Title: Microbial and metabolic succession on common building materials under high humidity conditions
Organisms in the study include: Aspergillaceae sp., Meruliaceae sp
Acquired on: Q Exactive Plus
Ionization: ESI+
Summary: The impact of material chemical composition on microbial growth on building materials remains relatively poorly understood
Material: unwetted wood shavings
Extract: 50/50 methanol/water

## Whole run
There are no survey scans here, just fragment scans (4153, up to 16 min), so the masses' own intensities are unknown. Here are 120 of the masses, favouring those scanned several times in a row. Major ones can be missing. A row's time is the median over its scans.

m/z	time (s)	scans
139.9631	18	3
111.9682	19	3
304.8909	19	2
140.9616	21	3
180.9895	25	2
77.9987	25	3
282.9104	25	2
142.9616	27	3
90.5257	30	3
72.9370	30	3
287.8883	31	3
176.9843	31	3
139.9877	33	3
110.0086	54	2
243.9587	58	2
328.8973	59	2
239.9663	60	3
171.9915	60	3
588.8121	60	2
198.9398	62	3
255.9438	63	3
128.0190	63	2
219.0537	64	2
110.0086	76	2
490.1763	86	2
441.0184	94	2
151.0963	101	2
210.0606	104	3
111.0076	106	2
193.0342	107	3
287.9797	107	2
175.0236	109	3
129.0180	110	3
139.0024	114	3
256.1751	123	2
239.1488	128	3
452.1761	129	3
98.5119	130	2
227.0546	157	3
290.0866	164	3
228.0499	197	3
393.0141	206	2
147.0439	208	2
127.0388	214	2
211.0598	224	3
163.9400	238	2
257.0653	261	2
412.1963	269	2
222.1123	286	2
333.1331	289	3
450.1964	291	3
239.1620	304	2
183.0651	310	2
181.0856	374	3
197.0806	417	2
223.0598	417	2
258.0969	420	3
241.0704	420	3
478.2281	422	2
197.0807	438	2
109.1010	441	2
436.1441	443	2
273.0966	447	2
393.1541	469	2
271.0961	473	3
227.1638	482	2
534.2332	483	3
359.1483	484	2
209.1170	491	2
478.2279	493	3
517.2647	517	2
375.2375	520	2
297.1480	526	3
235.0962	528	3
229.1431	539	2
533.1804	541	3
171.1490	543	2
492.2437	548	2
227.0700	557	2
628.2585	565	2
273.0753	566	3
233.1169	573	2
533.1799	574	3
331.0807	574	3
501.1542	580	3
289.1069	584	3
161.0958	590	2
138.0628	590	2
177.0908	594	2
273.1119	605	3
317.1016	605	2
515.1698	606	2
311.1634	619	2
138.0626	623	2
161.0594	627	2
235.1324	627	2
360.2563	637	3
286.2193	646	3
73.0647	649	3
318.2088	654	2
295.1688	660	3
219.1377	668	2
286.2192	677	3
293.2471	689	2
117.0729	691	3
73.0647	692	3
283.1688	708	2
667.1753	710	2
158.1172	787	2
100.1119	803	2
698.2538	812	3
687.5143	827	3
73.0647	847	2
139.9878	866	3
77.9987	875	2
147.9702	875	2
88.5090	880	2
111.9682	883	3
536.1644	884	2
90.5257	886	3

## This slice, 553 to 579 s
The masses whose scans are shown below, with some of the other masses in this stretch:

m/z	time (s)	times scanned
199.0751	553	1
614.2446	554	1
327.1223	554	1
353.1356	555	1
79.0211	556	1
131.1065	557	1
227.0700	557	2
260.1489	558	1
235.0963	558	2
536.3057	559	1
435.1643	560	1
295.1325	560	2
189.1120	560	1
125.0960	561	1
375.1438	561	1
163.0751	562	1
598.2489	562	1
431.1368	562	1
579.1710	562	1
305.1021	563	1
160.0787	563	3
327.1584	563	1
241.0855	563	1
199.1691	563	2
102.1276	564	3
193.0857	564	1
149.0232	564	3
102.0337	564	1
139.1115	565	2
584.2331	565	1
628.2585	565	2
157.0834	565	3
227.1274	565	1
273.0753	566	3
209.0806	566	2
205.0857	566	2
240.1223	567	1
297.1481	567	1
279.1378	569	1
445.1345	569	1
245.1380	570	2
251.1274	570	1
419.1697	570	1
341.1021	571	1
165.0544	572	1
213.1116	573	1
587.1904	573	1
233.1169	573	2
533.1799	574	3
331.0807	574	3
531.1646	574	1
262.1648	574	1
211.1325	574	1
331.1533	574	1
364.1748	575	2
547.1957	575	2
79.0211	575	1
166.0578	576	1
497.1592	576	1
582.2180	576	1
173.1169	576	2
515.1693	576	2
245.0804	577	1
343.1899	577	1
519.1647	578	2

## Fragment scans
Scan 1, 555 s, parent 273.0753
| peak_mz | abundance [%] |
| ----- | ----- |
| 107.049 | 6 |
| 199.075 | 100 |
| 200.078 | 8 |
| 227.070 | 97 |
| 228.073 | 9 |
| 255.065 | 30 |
Ion C15H13O5+, likely [M+H]+ of C15H12O5; structure open.
Peaks:
255.065 = C15H11O4+ (H2O lost)
227.070 = C14H11O3+ (CH2O2 lost)
199.075 = C13H11O2+ (C2H2O3 lost)
107.049 = C7H7O+ (C8H6O4 lost)
Ranked candidates for C15H12O5 [M+H]+:
Garbanzol, O=C1c2ccc(O)cc2OC(c2ccc(O)cc2)C1O 0.48
2,7,4'-trihydroxyisoflavanone, O=C1c2ccc(O)cc2OC(O)C1c1ccc(O)cc1 0.04
other 0.48

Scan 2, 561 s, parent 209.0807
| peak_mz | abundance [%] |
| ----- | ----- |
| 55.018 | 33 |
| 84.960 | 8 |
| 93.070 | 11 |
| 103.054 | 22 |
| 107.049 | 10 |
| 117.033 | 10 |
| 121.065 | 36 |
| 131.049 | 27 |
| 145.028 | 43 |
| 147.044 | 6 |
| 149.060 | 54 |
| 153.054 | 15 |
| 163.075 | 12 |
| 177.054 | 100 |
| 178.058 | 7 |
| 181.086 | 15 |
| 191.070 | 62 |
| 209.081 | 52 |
Putatively Sinapaldehyde (C11H12O4, [M+H]+): COc1cc(C=CC=O)cc(OC)c1O. Class: Benzenoids > Phenols.
Peaks:
209.081 = C11H13O4+ (precursor)
191.070 = C11H11O3+ (H2O lost)
177.054 = C10H9O3+ feruloyl acylium
153.054 = C8H9O3+ (C3H4O lost)
149.060 = C9H9O2+ (C2H4O2 lost)
147.044 = C9H7O2+ coumaroyl acylium
145.028 = C9H5O2+
131.049 = C9H7O+ (C2H6O3 lost)
121.065 = C8H9O+ (C3H4O3 lost)
117.033 = C8H5O+ (C3H8O3 lost)
107.049 = C7H7O+ (C4H6O3 lost)
103.054 = C8H7+ (C3H6O4 lost)
93.070 = C7H9+ (C4H4O4 lost)
55.018 = C3H3O+ (C8H10O3 lost)

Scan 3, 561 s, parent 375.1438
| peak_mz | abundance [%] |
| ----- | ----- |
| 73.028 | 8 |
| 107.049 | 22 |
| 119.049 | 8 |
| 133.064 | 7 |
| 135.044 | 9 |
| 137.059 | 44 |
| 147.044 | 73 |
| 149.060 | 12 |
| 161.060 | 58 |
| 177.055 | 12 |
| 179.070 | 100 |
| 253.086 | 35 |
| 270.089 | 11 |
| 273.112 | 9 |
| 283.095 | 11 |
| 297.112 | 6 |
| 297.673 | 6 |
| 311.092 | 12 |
Ion C20H23O7+, likely [M+H]+ of C20H22O7; structure open.
Peaks:
311.092 = C18H15O5+
297.112 = C18H17O4+ (C2H6O3 lost)
283.095 = C17H15O4+ (C3H8O3 lost)
273.112 = C16H17O4+ (C4H6O3 lost)
270.089 = C16H14O4+•
253.086 = C16H13O3+ (C4H10O4 lost)
179.070 = C10H11O3+ (C10H12O4 lost)
177.055 = C10H9O3+ (C10H14O4 lost)
161.060 = C10H9O2+
149.060 = C9H9O2+
147.044 = C9H7O2+
137.059 = C8H9O2+
135.044 = C8H7O2+
133.064 = C9H9O+
119.049 = C8H7O+
107.049 = C7H7O+
73.028 = C3H5O2+
Ranked candidates for C20H22O7 [M+H]+:
Erythro-Guaiacylglycerol-beta-coniferyl aldehyde ether, COc1cc(C(O)C(CO)Oc2ccc(C=CC=O)cc2OC)ccc1O 0.21
COc1cc(C(O)C(O)COc2ccc(C=CC=O)cc2OC)ccc1O 0.12
other 0.67

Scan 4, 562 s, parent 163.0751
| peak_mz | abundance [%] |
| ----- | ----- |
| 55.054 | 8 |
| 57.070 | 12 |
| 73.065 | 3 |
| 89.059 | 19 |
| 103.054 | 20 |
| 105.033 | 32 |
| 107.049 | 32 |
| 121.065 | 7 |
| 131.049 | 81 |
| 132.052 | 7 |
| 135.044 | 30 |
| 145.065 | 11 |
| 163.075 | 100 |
The ion is C10H11O2+.
Peaks:
163.075 = C10H11O2+ (precursor)
145.065 = C10H9O+ (H2O lost)
135.044 = C8H7O2+ (C2H4 lost)
131.049 = C9H7O+ (CH4O lost)
121.065 = C8H9O+ (C2H2O lost)
107.049 = C7H7O+ (C3H4O lost)
105.033 = C7H5O+ (C3H6O lost)
103.054 = C8H7+ (C2H4O2 lost)
55.054 = C4H7+ (C6H4O2 lost)

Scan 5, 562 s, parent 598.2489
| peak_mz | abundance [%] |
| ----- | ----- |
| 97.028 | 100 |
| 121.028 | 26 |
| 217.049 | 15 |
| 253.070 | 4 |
Ion formula probably C28H40NO13+.
Peaks:
217.049 = C12H9O4+
121.028 = C7H5O2+
97.028 = C5H5O2+

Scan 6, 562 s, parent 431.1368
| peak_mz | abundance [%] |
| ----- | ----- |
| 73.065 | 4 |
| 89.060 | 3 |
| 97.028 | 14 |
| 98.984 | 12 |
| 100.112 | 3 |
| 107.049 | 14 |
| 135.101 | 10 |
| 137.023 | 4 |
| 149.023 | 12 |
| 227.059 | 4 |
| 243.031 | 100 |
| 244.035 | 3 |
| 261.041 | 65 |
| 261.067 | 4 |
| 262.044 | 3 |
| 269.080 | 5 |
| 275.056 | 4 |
Formula candidates: C22H24ClN2O5+, score 0.12. Low-mass fragments fit 135.101 C6H15O3+, 107.049 C7H7O+, 97.028 C5H5O2+.

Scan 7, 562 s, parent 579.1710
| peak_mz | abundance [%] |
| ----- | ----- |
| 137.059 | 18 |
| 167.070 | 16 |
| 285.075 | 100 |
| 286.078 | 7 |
The ion is C27H31O14+.
Peaks:
285.075 = C16H13O5+
167.070 = C9H11O3+
137.059 = C8H9O2+

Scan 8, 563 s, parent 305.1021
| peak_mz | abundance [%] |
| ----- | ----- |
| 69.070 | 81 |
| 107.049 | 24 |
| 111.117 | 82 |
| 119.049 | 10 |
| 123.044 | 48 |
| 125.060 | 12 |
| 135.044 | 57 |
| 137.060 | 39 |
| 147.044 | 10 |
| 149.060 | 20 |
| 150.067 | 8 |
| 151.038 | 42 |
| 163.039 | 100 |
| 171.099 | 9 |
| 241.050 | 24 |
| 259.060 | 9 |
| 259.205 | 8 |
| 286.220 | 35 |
The ion is C16H17O6+.
Peaks:
259.060 = C14H11O5+ (C2H6O lost)
241.050 = C14H9O4+
163.039 = C9H7O3+ (C7H10O3 lost)
151.038 = C8H7O3+ (C8H10O3 lost)
149.060 = C9H9O2+ (C7H8O4 lost)
147.044 = C9H7O2+ (C7H10O4 lost)
137.060 = C8H9O2+ (C8H8O4 lost)
135.044 = C8H7O2+ (C8H10O4 lost)
125.060 = C7H9O2+ (C9H8O4 lost)
123.044 = C7H7O2+ (C9H10O4 lost)
119.049 = C8H7O+ (C8H10O5 lost)
107.049 = C7H7O+ (C9H10O5 lost)
69.070 = C5H9+

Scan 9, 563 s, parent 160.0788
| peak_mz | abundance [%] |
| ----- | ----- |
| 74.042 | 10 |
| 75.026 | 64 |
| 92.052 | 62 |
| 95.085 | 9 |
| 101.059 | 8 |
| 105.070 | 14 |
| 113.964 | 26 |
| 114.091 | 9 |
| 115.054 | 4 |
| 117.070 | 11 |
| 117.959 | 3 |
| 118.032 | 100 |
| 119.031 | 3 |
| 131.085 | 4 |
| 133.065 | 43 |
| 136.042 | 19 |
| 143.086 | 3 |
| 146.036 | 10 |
Ion formula probably C7H14NOS+.
Peaks:
118.032 = C4H8NOS+ (C3H6 lost)
114.091 = C6H12NO+ (CH2S lost)
95.085 = C7H11+ (H3NOS lost)
92.052 = C3H10NS+ (C4H4O lost)
75.026 = C3H7S+ (C4H7NO lost)

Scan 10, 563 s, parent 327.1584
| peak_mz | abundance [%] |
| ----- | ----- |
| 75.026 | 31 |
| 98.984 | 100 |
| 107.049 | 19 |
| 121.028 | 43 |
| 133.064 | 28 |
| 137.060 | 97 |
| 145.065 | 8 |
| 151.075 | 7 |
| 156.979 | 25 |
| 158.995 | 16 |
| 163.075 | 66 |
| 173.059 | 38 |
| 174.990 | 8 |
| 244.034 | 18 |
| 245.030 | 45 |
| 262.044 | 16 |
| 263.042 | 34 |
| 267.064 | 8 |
The ion is C20H23O4+.
Peaks:
173.059 = C11H9O2+ (C9H14O2 lost)
163.075 = C10H11O2+ (C10H12O2 lost)
151.075 = C9H11O2+ (C11H12O2 lost)
145.065 = C10H9O+ (C10H14O3 lost)
137.060 = C8H9O2+ (C12H14O2 lost)
133.064 = C9H9O+ (C11H14O3 lost)
121.028 = C7H5O2+
107.049 = C7H7O+
Ranked candidates for C20H26O6 [M+H-2H2O]+:
Secoisolariciresinol, COc1cc(CC(CO)C(CO)Cc2ccc(O)c(OC)c2)ccc1O 0.20
other 0.80

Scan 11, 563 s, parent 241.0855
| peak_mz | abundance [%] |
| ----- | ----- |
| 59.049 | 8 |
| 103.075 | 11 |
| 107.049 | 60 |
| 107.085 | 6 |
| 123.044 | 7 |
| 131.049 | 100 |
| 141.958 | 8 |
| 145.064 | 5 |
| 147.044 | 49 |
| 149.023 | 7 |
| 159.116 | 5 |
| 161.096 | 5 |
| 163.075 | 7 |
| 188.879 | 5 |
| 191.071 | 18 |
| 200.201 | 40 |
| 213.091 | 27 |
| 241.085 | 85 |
[M+H]+ of C15H12O3, probably Phenoxodiol, Oc1ccc(C2=Cc3ccc(O)cc3OC2)cc1.
Peaks:
241.085 = C15H13O3+ (precursor)
213.091 = C14H13O2+ (CO lost)
191.071 = C11H11O3+ (C4H2 lost)
149.023 = C8H5O3+ (C7H8 lost)
147.044 = C9H7O2+ (C6H6O lost)
145.064 = C10H9O+ (C5H4O2 lost)
131.049 = C9H7O+ (C6H6O2 lost)
123.044 = C7H7O2+ (C8H6O lost)
107.049 = C7H7O+ (C8H6O2 lost)
59.049 = C3H7O+ (C12H6O2 lost)
Ranked candidates for C15H12O3 [M+H]+:
Phenoxodiol, Oc1ccc(C2=Cc3ccc(O)cc3OC2)cc1 0.72
other 0.28

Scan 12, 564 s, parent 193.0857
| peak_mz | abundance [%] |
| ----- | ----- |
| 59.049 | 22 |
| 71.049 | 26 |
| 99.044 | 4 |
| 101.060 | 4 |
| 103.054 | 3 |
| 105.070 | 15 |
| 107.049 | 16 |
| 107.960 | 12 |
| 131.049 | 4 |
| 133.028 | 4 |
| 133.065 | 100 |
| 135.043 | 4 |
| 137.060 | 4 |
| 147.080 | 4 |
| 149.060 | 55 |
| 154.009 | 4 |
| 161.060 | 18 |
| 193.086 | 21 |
The ion is C11H13O3+.
Peaks:
193.086 = C11H13O3+ (precursor)
161.060 = C10H9O2+ (CH4O lost)
149.060 = C9H9O2+ (C2H4O lost)
147.080 = C10H11O+ (CH2O2 lost)
133.065 = C9H9O+ (C2H4O2 lost)
133.028 = C8H5O2+ (C3H8O lost)
131.049 = C9H7O+ (C2H6O2 lost)
107.049 = C7H7O+ (C4H6O2 lost)
105.070 = C8H9+ (C3H4O3 lost)
99.044 = C5H7O2+ (C6H6O lost)
71.049 = C4H7O+ (C7H6O2 lost)
59.049 = C3H7O+ (C8H6O2 lost)

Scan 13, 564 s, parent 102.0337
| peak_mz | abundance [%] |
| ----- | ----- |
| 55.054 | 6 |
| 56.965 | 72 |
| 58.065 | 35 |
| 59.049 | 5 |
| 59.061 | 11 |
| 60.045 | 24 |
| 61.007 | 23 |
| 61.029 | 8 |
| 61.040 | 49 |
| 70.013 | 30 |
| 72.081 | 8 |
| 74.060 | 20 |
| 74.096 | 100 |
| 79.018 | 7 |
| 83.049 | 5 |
No annotation.

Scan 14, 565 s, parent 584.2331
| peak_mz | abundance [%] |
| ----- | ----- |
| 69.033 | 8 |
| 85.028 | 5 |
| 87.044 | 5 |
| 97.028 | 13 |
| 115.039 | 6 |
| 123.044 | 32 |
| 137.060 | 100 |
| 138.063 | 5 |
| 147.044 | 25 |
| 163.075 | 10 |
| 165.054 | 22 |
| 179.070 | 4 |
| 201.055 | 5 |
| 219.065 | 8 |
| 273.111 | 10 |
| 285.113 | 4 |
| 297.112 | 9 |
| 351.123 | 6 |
Ion C27H38NO13+, likely [M+NH4]+ of C27H34O13; structure open.
Peaks:
297.112 = C18H17O4+
273.111 = C16H17O4+
219.065 = C12H11O4+
201.055 = C12H9O3+
165.054 = C9H9O3+
163.075 = C10H11O2+
147.044 = C9H7O2+
137.060 = C8H9O2+
123.044 = C7H7O2+
115.039 = C5H7O3+
97.028 = C5H5O2+
87.044 = C4H7O2+
85.028 = C4H5O2+
69.033 = C4H5O+

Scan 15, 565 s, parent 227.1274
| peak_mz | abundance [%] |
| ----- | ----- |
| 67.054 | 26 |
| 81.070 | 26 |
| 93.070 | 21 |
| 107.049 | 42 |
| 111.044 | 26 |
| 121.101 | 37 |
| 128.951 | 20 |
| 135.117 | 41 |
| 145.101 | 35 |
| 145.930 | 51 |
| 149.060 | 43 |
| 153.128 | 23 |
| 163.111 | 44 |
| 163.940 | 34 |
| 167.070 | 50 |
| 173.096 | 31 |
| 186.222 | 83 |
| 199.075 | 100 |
Ion formula probably C12H19O4+.
Peaks:
173.096 = C12H13O+ (3 H2O lost)
167.070 = C9H11O3+ (C3H8O lost)
163.111 = C11H15O+ (CH2O2 + H2O lost)
153.128 = C10H17O+ (C2H2O3 lost)
149.060 = C9H9O2+
145.101 = C11H13+
135.117 = C10H15+ (C2H4O4 lost)
121.101 = C9H13+ (C3H6O4 lost)
111.044 = C6H7O2+ (C6H12O2 lost)
107.049 = C7H7O+ (C5H12O3 lost)
93.070 = C7H9+ (C5H10O4 lost)
81.070 = C6H9+ (C6H10O4 lost)
67.054 = C5H7+ (C7H12O4 lost)

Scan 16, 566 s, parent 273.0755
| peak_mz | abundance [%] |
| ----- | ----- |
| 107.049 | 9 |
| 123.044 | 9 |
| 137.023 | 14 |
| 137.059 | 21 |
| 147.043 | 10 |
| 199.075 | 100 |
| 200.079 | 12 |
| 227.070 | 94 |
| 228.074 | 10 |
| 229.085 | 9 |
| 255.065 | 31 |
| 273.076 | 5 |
Level 3: related to the [M+H]+ ion of Dihydrorobinetin, O=C1c2ccc(O)cc2OC(c2cc(O)c(O)c(O)c2)C1O, with -O2 (-31.9898 Da). 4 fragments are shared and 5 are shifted. Formula C15H12O5, [M+H]+. The link is tentative.
Peaks:
273.076 = C15H13O5+ (precursor)
255.065 = C15H11O4+ (H2O lost)
227.070 = C14H11O3+ (CH2O2 lost)
199.075 = C13H11O2+ (C2H2O3 lost)
147.043 = C9H7O2+ (C6H6O3 lost)
137.023 = C7H5O3+ (C8H8O2 lost)
123.044 = C7H7O2+ (C8H6O3 lost)
107.049 = C7H7O+ (C8H6O4 lost)

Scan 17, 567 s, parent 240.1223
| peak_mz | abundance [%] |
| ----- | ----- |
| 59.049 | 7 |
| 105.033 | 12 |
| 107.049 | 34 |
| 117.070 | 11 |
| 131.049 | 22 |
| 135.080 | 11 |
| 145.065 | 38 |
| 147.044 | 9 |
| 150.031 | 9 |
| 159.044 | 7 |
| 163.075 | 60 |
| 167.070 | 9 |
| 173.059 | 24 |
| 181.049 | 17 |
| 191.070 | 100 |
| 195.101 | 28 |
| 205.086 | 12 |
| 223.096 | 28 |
Ion C12H18NO4+, likely [M+NH4]+ of C12H14O4; structure open.
Peaks:
223.096 = C12H15O4+ (NH3 lost)
205.086 = C12H13O3+ (H2O + NH3 lost)
195.101 = C11H15O3+ (CH3NO lost)
191.070 = C11H11O3+
181.049 = C9H9O4+ (C3H9N lost)
173.059 = C11H9O2+
167.070 = C9H11O3+ (C3H7NO lost)
163.075 = C10H11O2+ (C2H7NO2 lost)
159.044 = C10H7O2+
147.044 = C9H7O2+
145.065 = C10H9O+
135.080 = C9H11O+ (C3H7NO3 lost)
131.049 = C9H7O+
117.070 = C9H9+ (C3H9NO4 lost)
107.049 = C7H7O+ (C5H11NO3 lost)
105.033 = C7H5O+ (C5H13NO3 lost)
59.049 = C3H7O+ (C9H11NO3 lost)
Ranked candidates for C12H14O4 [M+NH4]+:
4-(4-hydroxy-3,5-dimethoxyphenyl)but-3-enal, COc1cc(C=CCC=O)cc(OC)c1O 0.16
COc1cc(C=C(C)C=O)cc(OC)c1O (in silico) 0.13
COc1cc(C2(C=O)CC2)cc(OC)c1O 0.06
4-(4-hydroxy-3,5-dimethoxyphenyl)but-3-en-2-one, COc1cc(C=CC(C)=O)cc(OC)c1O 0.04
other 0.61

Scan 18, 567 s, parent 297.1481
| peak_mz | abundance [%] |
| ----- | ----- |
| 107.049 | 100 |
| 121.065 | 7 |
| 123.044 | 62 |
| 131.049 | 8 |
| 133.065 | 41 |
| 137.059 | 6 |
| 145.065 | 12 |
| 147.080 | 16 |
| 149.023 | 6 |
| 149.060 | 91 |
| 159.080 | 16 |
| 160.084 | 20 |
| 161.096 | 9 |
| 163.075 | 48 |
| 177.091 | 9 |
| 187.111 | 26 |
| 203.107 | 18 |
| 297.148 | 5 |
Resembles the [M+H-H2O]+ spectrum of Knemolic acid C (O=C(O)c1c(O)cccc1CCCCCCc1ccccc1, m/z 281.1536); the precursor differs by +O. (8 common, 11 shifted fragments) Ion formula C19H21O3+. Treat the relationship as a lead only.
Peaks:
297.148 = C19H21O3+ (precursor)
203.107 = C13H15O2+ (C6H6O lost)
177.091 = C11H13O2+ (C8H8O lost)
163.075 = C10H11O2+ (C9H10O lost)
161.096 = C11H13O+ (C8H8O2 lost)
159.080 = C11H11O+ (C8H10O2 lost)
149.060 = C9H9O2+ (C10H12O lost)
147.080 = C10H11O+ (C9H10O2 lost)
145.065 = C10H9O+ (C9H12O2 lost)
137.059 = C8H9O2+ (C11H12O lost)
133.065 = C9H9O+ (C10H12O2 lost)
131.049 = C9H7O+ (C10H14O2 lost)
123.044 = C7H7O2+ (C12H14O lost)
121.065 = C8H9O+ (C11H12O2 lost)
107.049 = C7H7O+ (C12H14O2 lost)

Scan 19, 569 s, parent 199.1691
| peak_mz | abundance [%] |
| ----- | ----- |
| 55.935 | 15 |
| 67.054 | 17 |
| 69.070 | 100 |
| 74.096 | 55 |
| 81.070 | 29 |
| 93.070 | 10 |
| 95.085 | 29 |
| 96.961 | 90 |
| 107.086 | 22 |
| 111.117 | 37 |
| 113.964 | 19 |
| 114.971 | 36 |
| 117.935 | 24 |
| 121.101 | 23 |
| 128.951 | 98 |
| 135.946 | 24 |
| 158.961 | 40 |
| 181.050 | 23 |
Ion C12H23O2+, likely [M+H]+ of C12H22O2; structure open. Much of the strong signal is not assigned to this ion.

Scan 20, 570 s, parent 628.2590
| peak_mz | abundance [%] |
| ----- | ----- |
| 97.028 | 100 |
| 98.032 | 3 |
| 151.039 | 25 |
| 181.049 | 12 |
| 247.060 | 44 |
Formula candidates: C29H42NO14+, score 0.77. The first would be C29H38O14 as [M+NH4]+. If C29H42NO14+: assigned ions: 247.060 C13H11O5+, 181.049 C9H9O4+, 151.039 C8H7O3+, 97.028 C5H5O2+.

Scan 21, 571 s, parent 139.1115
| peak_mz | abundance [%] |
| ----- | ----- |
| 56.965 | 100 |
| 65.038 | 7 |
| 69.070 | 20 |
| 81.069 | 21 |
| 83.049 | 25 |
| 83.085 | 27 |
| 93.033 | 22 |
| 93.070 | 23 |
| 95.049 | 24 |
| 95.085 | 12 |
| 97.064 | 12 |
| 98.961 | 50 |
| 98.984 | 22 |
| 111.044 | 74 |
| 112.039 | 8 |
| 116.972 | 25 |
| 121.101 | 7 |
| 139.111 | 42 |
The ion is C9H15O+.

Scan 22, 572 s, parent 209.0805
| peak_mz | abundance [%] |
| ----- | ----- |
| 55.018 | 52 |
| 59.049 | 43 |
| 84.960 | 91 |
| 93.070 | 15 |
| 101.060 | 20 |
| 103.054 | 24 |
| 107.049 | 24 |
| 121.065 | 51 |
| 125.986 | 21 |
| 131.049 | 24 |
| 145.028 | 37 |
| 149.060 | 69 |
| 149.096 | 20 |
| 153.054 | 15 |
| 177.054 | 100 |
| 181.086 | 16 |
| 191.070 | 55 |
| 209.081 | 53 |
The ion is C11H13O4+.
Peaks:
209.081 = C11H13O4+ (precursor)
191.070 = C11H11O3+ (H2O lost)
181.086 = C10H13O3+ (CO lost)
177.054 = C10H9O3+ (CH4O lost)
153.054 = C8H9O3+ (C3H4O lost)
149.060 = C9H9O2+ (C2H4O2 lost)
145.028 = C9H5O2+
131.049 = C9H7O+ (C2H6O3 lost)
121.065 = C8H9O+ (C3H4O3 lost)
107.049 = C7H7O+ (C4H6O3 lost)
103.054 = C8H7+ (C3H6O4 lost)
101.060 = C5H9O2+ (C6H4O2 lost)
93.070 = C7H9+ (C4H4O4 lost)
59.049 = C3H7O+ (C8H6O3 lost)
55.018 = C3H3O+ (C8H10O3 lost)
Ranked candidates for C11H12O4 [M+H]+:
Sinapaldehyde, COc1cc(C=CC=O)cc(OC)c1O 0.19
Methyl ferulate, COC(=O)C=Cc1ccc(O)c(OC)c1 0.06
other 0.75

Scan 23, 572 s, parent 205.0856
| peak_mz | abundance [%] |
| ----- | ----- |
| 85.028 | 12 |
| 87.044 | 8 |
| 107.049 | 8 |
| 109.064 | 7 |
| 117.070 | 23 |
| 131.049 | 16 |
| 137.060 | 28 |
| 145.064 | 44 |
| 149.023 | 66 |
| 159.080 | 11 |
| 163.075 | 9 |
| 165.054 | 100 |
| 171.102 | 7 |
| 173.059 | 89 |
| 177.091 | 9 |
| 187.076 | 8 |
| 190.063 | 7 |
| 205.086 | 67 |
The ion is C12H13O3+.
Peaks:
205.086 = C12H13O3+ (precursor)
187.076 = C12H11O2+ (H2O lost)
177.091 = C11H13O2+ (CO lost)
173.059 = C11H9O2+ (CH4O lost)
165.054 = C9H9O3+ (C3H4 lost)
163.075 = C10H11O2+ (C2H2O lost)
159.080 = C11H11O+ (CH2O2 lost)
149.023 = C8H5O3+ (C4H8 lost)
145.064 = C10H9O+ (C2H4O2 lost)
137.060 = C8H9O2+ (C4H4O lost)
131.049 = C9H7O+ (C3H6O2 lost)
117.070 = C9H9+ (C3H4O3 lost)
109.064 = C7H9O+ (C5H4O2 lost)
107.049 = C7H7O+ (C5H6O2 lost)
87.044 = C4H7O2+ (C8H6O lost)
85.028 = C4H5O2+ (C8H8O lost)

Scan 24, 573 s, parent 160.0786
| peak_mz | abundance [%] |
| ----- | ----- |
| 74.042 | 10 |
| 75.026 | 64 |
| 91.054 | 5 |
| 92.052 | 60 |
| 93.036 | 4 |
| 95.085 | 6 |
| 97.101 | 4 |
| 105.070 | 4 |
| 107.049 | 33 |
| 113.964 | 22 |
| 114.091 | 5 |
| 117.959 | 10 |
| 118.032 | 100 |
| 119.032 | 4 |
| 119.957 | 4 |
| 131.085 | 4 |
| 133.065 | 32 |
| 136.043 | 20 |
Ion formula probably C7H14NOS+.
Peaks:
118.032 = C4H8NOS+ (C3H6 lost)
114.091 = C6H12NO+ (CH2S lost)
97.101 = C7H13+ (HNOS lost)
95.085 = C7H11+ (H3NOS lost)
93.036 = C3H9OS+ (C4H5N lost)
92.052 = C3H10NS+ (C4H4O lost)
91.054 = C7H7+
75.026 = C3H7S+ (C4H7NO lost)

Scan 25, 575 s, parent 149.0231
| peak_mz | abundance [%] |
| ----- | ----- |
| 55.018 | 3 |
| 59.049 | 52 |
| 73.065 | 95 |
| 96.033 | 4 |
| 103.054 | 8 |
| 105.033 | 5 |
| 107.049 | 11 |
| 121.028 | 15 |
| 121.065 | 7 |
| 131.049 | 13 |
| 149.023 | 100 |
Ion formula probably C8H5O3+. The call may need more than this one scan. Much of the strong signal is not assigned to this ion.

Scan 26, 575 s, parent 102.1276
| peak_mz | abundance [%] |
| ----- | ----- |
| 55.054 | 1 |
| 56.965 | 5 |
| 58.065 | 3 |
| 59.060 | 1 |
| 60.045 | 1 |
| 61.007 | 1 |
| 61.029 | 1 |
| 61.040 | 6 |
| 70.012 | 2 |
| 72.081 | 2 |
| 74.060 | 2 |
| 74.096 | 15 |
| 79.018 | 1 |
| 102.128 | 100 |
[M+H]+ of C6H15N; best candidate, uncertain: Triethylamine, CCN(CC)CC. Likely class: Organonitrogen compounds.
Peaks:
102.128 = C6H16N+ (precursor)
74.096 = C4H12N+ (C2H4 lost)
72.081 = C4H10N+ (C2H6 lost)
58.065 = C3H8N+ (C3H8 lost)
Ranked candidates for C6H15N [M+H]+:
Triethylamine, CCN(CC)CC 0.70
hexylamine, CCCCCCN 0.04
other 0.26

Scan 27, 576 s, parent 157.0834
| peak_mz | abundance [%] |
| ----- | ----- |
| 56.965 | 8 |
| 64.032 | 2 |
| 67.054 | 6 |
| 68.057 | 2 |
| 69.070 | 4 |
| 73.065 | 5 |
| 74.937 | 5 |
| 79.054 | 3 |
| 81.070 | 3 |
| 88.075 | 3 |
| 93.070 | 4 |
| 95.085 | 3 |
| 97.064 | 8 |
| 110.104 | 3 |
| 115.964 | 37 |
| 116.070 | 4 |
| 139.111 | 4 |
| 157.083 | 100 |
Ion formula probably C6H14NaO3+. The call may need more than this one scan.

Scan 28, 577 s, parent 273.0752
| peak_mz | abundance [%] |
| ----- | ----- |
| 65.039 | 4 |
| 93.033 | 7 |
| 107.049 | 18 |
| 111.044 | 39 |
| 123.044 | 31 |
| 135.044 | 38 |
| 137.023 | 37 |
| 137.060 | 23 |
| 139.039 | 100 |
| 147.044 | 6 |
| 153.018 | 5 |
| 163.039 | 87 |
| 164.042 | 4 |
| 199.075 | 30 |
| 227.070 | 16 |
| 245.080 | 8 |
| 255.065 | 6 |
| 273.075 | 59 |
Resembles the [M+H]+ spectrum of Dihydrodaidzein (O=C1c2ccc(O)cc2OCC1c1ccc(O)cc1, m/z 257.0808); the precursor differs by +O. (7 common, 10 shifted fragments) So [M+H]+ of C15H12O5. Likely change: an extra oxygen (hydroxylated or oxidized form). Treat the relationship as a lead only.
Peaks:
273.075 = C15H13O5+ (precursor)
255.065 = C15H11O4+ (H2O lost)
245.080 = C14H13O4+ (CO lost)
227.070 = C14H11O3+ (CH2O2 lost)
199.075 = C13H11O2+ (C2H2O3 lost)
163.039 = C9H7O3+ (C6H6O2 lost)
153.018 = C7H5O4+ (C8H8O lost)
147.044 = C9H7O2+ (C6H6O3 lost)
139.039 = C7H7O3+ (C8H6O2 lost)
137.060 = C8H9O2+ (C7H4O3 lost)
137.023 = C7H5O3+ (C8H8O2 lost)
135.044 = C8H7O2+ (C7H6O3 lost)
123.044 = C7H7O2+ (C8H6O3 lost)
111.044 = C6H7O2+ (C9H6O3 lost)
107.049 = C7H7O+ (C8H6O4 lost)
93.033 = C6H5O+ (C9H8O4 lost)

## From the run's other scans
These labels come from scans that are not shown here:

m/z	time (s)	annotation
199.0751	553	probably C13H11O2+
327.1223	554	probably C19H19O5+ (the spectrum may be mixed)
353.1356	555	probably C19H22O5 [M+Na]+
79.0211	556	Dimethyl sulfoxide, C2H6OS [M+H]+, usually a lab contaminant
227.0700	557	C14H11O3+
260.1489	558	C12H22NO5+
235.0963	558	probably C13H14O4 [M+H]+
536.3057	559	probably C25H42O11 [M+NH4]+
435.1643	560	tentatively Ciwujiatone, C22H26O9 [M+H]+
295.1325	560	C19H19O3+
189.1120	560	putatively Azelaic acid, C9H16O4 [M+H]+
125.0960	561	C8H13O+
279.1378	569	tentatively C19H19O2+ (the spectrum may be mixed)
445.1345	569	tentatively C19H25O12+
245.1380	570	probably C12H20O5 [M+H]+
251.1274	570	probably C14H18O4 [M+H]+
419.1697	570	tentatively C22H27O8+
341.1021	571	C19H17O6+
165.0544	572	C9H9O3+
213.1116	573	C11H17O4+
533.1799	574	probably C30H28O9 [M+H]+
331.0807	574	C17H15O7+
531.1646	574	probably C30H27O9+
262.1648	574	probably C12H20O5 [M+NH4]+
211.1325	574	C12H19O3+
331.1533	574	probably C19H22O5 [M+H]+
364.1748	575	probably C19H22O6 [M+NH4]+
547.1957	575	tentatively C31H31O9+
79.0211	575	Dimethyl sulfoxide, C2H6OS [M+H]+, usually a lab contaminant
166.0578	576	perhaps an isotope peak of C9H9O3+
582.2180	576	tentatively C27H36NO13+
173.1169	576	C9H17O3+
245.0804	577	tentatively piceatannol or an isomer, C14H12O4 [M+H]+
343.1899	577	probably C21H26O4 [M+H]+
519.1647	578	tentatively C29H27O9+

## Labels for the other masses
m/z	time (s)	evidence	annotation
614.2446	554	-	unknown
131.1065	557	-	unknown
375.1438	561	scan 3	probably C20H22O7 [M+H]+
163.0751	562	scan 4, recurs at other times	C10H11O2+ (perhaps background, or a peak's tail)
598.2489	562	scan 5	tentatively C28H40NO13+
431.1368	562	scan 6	unknown
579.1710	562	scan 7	C27H31O14+
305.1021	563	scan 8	C16H17O6+
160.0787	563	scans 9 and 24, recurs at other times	tentatively C7H14NOS+ (perhaps background, or a peak's tail)
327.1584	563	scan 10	C20H23O4+
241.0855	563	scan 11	likely Phenoxodiol, C15H12O3 [M+H]+
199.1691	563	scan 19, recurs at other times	probably C12H22O2 [M+H]+ (the spectrum may be mixed) (perhaps background, or a peak's tail)
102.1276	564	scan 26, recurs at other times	tentatively Triethylamine, C6H15N [M+H]+, usually a lab contaminant (perhaps background, or a peak's tail)
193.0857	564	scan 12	C11H13O3+
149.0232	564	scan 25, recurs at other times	tentatively C8H5O3+ (the spectrum may be mixed) (perhaps background, or a peak's tail)
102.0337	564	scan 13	unknown
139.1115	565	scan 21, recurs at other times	probably C9H15O+ (perhaps background, or a peak's tail)
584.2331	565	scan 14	probably C27H34O13 [M+NH4]+
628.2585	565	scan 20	unknown
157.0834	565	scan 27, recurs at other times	tentatively C6H14NaO3+ (perhaps background, or a peak's tail)
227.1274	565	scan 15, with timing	probably [M+H-H2O]+ of the molecule that gives 245.1380 (C12H20O5)
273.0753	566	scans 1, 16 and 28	probably C15H12O5 [M+H]+
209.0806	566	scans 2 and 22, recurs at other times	putatively Sinapaldehyde, C11H12O4 [M+H]+ (perhaps background, or a peak's tail)
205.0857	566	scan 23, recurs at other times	C12H13O3+ (perhaps background, or a peak's tail)
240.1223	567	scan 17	probably C12H14O4 [M+NH4]+
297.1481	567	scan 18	C19H21O3+
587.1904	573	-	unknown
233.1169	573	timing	probably [M+H-H2O]+ of the molecule that gives 251.1274 (C14H18O4)
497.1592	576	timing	probably [M+H-2H2O]+ of the molecule that gives 533.1799 (C30H28O9)
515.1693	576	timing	probably [M+H-H2O]+ of the molecule that gives 533.1799 (C30H28O9)

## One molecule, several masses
- At 570 s, 2 masses probably come from one molecule, C12H20O5: 245.1380 [M+H]+ and 227.1274 [M+H-H2O]+.
- At 570 s, 2 masses probably come from one molecule, C14H18O4: 251.1274 [M+H]+ and 233.1169 [M+H-H2O]+.
- At 574 s, 3 masses probably come from one molecule, C30H28O9: 533.1799 [M+H]+, 515.1693 [M+H-H2O]+ and 497.1592 [M+H-2H2O]+.